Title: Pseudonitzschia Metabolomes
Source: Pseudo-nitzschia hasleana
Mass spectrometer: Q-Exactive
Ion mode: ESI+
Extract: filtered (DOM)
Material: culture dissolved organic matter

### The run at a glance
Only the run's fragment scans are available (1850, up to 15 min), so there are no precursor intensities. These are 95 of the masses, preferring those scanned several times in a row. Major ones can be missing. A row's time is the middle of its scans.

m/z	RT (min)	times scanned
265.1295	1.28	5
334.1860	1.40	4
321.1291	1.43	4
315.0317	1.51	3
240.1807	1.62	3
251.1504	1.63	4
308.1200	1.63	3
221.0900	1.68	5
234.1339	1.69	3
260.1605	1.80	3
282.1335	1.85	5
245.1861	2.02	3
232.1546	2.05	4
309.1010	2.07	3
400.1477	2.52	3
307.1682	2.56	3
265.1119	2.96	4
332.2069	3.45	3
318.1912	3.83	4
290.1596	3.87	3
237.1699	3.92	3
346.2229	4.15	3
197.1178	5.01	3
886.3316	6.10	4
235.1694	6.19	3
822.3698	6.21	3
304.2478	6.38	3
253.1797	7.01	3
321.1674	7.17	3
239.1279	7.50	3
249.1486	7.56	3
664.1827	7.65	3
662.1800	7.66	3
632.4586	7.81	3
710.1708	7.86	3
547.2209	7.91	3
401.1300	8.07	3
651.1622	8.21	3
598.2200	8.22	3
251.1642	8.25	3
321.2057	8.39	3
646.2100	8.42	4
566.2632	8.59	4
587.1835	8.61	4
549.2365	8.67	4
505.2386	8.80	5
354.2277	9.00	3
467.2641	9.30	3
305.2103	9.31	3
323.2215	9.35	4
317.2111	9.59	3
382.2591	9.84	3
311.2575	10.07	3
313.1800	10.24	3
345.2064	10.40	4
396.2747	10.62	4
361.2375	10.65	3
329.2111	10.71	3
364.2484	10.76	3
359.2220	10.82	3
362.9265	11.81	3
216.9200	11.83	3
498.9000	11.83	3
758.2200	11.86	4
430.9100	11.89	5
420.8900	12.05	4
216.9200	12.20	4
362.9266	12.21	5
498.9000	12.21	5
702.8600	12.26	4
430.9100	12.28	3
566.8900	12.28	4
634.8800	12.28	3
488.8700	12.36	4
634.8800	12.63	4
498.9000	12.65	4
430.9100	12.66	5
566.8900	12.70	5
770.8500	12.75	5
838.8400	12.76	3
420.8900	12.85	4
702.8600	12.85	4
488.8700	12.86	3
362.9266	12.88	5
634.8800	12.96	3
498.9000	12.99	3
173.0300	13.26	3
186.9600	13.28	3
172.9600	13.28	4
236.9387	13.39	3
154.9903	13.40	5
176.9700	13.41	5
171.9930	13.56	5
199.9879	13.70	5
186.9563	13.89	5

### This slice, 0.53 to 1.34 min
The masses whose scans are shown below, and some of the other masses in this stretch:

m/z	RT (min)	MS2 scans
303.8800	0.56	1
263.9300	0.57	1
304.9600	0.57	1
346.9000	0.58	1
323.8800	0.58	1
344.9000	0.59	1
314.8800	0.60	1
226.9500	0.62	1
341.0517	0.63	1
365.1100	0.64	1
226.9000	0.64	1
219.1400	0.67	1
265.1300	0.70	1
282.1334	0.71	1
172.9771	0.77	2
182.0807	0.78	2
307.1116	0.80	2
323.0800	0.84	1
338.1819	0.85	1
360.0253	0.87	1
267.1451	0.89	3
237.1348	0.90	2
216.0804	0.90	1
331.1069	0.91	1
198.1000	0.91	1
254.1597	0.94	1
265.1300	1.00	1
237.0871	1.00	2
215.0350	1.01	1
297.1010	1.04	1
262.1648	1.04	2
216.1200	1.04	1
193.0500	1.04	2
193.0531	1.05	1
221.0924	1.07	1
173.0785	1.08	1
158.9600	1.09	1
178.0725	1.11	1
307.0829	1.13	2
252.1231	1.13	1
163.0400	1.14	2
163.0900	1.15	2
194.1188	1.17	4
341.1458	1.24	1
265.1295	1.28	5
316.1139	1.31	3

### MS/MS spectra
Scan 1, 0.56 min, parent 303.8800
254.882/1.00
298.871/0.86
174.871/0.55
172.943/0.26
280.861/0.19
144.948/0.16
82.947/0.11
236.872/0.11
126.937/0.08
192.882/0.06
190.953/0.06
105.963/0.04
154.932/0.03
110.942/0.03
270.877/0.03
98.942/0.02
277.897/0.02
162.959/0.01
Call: Reads as inorganic or metal-containing ion. Estimated probability 0.65.

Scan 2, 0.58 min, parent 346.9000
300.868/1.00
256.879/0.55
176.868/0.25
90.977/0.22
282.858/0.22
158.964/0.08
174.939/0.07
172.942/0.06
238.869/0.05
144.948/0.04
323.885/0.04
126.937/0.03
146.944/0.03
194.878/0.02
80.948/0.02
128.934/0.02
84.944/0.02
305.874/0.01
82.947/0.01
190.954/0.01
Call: Reads as inorganic or metal-containing ion. Estimated probability 0.80.

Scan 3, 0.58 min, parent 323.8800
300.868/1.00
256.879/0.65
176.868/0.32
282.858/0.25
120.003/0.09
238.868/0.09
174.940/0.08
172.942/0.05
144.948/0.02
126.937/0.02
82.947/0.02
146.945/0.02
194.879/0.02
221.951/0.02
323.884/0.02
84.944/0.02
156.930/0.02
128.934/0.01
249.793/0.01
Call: Reads as inorganic or metal-containing ion. Estimated probability 0.80.

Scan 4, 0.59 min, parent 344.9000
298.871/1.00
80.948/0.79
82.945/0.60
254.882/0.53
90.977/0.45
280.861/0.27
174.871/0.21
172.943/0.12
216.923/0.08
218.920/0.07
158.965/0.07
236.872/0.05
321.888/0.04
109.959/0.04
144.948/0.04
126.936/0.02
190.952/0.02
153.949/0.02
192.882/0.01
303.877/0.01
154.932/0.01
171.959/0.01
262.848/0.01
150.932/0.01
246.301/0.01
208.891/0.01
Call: Reads as inorganic or metal-containing ion. Estimated probability 0.65.

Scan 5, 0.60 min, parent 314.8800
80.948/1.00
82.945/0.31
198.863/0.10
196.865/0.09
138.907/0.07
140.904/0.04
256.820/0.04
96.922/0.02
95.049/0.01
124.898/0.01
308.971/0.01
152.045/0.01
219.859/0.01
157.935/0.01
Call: Reads as inorganic or metal-containing ion. Estimated probability 0.65.

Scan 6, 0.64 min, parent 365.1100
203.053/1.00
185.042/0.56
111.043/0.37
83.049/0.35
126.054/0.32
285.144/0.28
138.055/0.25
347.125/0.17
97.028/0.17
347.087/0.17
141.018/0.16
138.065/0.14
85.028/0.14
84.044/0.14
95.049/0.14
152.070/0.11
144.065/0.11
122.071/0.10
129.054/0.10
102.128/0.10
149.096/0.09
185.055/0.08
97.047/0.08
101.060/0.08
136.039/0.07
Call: Neutral losses: HPO3 to 285.144. Small ions: 152.070 C8H10NO2+, 149.096 C10H13O+, 138.055 C7H8NO2+, 129.054 C6H9O3+, 102.128 C6H16N+, 101.060 C5H9O2+, 97.028 C5H5O2+, 95.049 C6H7O+, 85.028 C4H5O2+, 84.044 C4H6NO+, 83.049 C5H7O+.

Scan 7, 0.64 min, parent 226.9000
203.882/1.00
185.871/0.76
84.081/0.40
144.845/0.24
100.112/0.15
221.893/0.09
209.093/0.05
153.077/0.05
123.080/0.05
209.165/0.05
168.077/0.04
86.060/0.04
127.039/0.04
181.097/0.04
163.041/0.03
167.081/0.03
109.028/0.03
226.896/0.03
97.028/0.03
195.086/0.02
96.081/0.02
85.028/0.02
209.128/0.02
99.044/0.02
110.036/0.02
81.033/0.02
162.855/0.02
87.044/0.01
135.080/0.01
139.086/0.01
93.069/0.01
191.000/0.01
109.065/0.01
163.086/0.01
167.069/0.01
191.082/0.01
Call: Unassigned.

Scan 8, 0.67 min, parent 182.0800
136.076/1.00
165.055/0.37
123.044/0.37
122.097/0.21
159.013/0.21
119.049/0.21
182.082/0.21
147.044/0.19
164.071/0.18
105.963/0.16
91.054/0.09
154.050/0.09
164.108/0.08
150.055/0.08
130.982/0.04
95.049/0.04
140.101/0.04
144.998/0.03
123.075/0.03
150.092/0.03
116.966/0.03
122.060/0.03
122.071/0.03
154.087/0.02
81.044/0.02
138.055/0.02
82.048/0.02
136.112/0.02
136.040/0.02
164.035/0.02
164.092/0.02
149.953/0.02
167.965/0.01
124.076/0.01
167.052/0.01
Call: Small ions: 154.050 C7H8NO3+, 136.076 C8H10NO+, 123.044 C7H7O2+, 122.097 C8H12N+, 91.054 C7H7+. Possible markers: 136.076 (tyrosine immonium).

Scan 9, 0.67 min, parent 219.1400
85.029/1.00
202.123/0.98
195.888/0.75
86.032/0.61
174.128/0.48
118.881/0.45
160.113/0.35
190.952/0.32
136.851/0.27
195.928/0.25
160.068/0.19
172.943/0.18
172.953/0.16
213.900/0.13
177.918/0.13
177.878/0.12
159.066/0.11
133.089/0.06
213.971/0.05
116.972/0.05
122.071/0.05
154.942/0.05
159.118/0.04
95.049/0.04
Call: Small ions: 85.029 C4H5O2+.

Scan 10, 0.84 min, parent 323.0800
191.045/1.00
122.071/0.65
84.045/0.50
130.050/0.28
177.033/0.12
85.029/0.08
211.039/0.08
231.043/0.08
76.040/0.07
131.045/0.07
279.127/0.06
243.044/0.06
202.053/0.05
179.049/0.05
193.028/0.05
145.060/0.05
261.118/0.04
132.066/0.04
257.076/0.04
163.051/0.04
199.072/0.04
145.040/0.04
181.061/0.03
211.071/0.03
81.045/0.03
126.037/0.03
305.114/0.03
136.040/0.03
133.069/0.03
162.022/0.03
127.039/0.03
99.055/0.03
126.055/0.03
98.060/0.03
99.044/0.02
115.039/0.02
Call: Small ions: 130.050 C5H8NO3+, 122.071 C6H8N3+, 85.029 C4H5O2+, 84.045 C4H6NO+, 76.040 C2H6NO2+. Possible markers: 84.045 (glutamate or glutamine fragment).

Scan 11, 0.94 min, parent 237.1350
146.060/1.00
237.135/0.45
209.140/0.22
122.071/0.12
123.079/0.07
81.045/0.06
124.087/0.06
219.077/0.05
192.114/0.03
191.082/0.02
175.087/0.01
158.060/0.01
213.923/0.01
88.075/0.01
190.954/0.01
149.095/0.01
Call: Ion C11H17N4O2+, likely [M+H]+ of C11H16N4O2; structure open. This scan alone may not settle the call. Estimated probability 0.80.
Possible structures for C11H16N4O2 [M+H]+ (probability):
- CC(=O)C(C)N(C=O)Cc1cnc(C)nc1N (in silico): 13%
- CC(=CCO)N(C=O)Cc1cnc(C)nc1N (in silico): 4%
- none of these: 83%
Assigned peaks:
- 237.135: C11H17N4O2+ (precursor)
- 209.140: C10H17N4O+
- 146.060: C9H8NO+
- 124.087: C6H10N3+
- 122.071: C6H8N3+
- 81.045: C4H5N2+

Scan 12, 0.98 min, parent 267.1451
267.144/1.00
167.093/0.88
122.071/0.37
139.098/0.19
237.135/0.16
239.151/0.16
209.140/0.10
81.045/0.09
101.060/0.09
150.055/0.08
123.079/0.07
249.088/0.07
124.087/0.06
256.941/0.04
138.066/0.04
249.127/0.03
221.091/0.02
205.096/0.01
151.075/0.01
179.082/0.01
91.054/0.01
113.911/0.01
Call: Ion C12H19N4O3+, likely [M+H]+ of C12H18N4O3; structure open. This scan alone may not settle the call. Estimated probability 0.72.
Assigned peaks:
- 267.144: C12H19N4O3+ (precursor)
- 239.151: C11H19N4O2+
- 237.135: C11H17N4O2+
- 209.140: C10H17N4O+
- 167.093: C7H11N4O+
- 150.055: C8H8NO2+
- 139.098: C6H11N4+
- 138.066: C6H8N3O+
- 124.087: C6H10N3+
- 122.071: C6H8N3+
- 101.060: C5H9O2+
- 81.045: C4H5N2+

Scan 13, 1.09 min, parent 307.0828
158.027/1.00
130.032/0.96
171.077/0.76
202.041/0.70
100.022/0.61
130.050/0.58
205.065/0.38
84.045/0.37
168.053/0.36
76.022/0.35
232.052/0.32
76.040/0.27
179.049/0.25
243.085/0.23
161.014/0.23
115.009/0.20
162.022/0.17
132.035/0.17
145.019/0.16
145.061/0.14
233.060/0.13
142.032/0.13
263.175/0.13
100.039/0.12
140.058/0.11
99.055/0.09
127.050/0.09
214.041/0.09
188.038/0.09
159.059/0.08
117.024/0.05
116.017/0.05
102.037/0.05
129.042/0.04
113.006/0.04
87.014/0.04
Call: Neutral losses: C2H5NO2 to 232.052. Small ions: 127.050 C5H7N2O2+, 100.039 C4H6NO2+, 99.055 C4H7N2O+, 84.045 C4H6NO+, 76.040 C2H6NO2+. Possible markers: 84.045 (glutamate or glutamine fragment).

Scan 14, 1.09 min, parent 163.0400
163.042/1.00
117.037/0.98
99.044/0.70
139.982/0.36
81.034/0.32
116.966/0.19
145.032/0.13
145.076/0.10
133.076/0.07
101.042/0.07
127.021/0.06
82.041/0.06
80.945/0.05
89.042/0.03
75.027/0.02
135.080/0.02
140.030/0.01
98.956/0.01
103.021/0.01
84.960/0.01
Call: Ion C6H11O3S+, likely [M+H]+ of C6H10O3S; structure open. Estimated probability 0.83.
Assigned peaks:
- 163.042: C6H11O3S+ (precursor)
- 145.032: C6H9O2S+
- 127.021: C6H7OS+
- 117.037: C5H9OS+
- 101.042: C5H9S+
- 99.044: C5H7O2+
- 81.034: C5H5O+

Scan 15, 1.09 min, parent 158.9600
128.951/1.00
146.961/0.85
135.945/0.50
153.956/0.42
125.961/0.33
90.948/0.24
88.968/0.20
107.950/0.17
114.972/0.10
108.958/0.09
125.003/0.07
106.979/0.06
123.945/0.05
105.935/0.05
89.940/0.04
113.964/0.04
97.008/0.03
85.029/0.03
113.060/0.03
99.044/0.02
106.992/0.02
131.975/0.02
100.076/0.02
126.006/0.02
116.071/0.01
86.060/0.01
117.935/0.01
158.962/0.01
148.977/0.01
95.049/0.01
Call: Reads as inorganic or metal-containing ion. Estimated probability 0.80.

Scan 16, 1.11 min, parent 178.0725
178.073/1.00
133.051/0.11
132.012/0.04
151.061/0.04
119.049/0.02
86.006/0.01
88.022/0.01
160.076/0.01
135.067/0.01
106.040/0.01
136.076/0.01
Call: Ion C7H8N5O+, likely [M+H]+ of C7H7N5O; structure open. This scan alone may not settle the call. Estimated probability 0.78.
Assigned peaks:
- 178.073: C7H8N5O+ (precursor)
- 151.061: C6H7N4O+
- 135.067: C6H7N4+
- 133.051: C6H5N4+
- 106.040: C5H4N3+

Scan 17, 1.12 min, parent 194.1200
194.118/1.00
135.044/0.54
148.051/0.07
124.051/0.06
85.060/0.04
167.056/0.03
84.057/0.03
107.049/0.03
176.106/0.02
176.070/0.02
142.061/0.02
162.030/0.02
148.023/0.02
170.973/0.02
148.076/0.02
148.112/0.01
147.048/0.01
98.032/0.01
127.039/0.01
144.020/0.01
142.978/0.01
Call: Unknown.

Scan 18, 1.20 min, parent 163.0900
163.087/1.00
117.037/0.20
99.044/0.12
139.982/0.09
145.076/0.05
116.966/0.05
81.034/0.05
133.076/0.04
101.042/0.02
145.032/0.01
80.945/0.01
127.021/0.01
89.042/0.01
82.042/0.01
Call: Unknown.

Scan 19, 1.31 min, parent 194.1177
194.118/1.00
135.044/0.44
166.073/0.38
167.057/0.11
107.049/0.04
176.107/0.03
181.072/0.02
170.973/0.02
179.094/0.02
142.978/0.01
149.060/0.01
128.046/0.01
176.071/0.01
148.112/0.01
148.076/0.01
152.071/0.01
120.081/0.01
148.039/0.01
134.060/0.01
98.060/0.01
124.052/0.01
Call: Composition C11H16NO2+; not identified further.

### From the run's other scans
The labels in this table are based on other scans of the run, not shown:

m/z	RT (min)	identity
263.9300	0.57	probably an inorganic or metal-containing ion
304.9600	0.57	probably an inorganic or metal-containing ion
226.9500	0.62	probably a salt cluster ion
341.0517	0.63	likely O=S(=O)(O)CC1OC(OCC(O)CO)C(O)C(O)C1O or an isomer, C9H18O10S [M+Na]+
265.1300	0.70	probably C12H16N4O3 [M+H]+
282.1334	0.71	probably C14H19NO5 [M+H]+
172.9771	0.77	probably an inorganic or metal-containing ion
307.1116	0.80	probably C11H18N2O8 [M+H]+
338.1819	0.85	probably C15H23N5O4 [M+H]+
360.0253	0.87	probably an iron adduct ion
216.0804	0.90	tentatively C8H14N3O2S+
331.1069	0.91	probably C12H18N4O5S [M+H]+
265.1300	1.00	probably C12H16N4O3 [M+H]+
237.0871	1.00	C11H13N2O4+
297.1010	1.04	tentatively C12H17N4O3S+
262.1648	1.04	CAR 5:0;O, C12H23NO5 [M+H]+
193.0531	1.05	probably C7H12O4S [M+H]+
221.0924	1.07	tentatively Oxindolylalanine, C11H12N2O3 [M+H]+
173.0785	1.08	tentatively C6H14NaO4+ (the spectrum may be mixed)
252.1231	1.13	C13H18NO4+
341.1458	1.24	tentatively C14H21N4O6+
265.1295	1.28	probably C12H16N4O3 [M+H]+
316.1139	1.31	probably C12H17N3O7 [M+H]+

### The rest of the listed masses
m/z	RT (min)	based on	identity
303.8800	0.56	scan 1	probably an inorganic or metal-containing ion
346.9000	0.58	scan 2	probably an inorganic or metal-containing ion
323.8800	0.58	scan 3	probably an inorganic or metal-containing ion
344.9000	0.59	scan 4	probably an inorganic or metal-containing ion
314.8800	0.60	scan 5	probably an inorganic or metal-containing ion
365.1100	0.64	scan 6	unlabelled
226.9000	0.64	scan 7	unlabelled
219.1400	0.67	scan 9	unlabelled
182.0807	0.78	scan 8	unlabelled
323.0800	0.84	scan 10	unlabelled
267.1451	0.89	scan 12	probably C12H18N4O3 [M+H]+
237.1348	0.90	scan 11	probably C11H16N4O2 [M+H]+
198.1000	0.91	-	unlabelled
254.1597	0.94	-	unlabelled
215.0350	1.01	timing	probably [M+Na]+ of the molecule that gives 193.0531 (C7H12O4S)
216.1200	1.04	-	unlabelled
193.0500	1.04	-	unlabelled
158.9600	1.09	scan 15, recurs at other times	probably an inorganic or metal-containing ion (perhaps background, or a peak's tail)
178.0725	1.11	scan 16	probably C7H7N5O [M+H]+
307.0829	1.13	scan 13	unlabelled
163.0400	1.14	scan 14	probably C6H10O3S [M+H]+
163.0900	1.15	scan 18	unlabelled
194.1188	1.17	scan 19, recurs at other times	probably C11H16NO2+ (perhaps background, or a peak's tail)

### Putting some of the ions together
- At 1.05 min, 2 masses probably come from one molecule, C7H12O4S: 193.0531 [M+H]+ and 215.0350 [M+Na]+.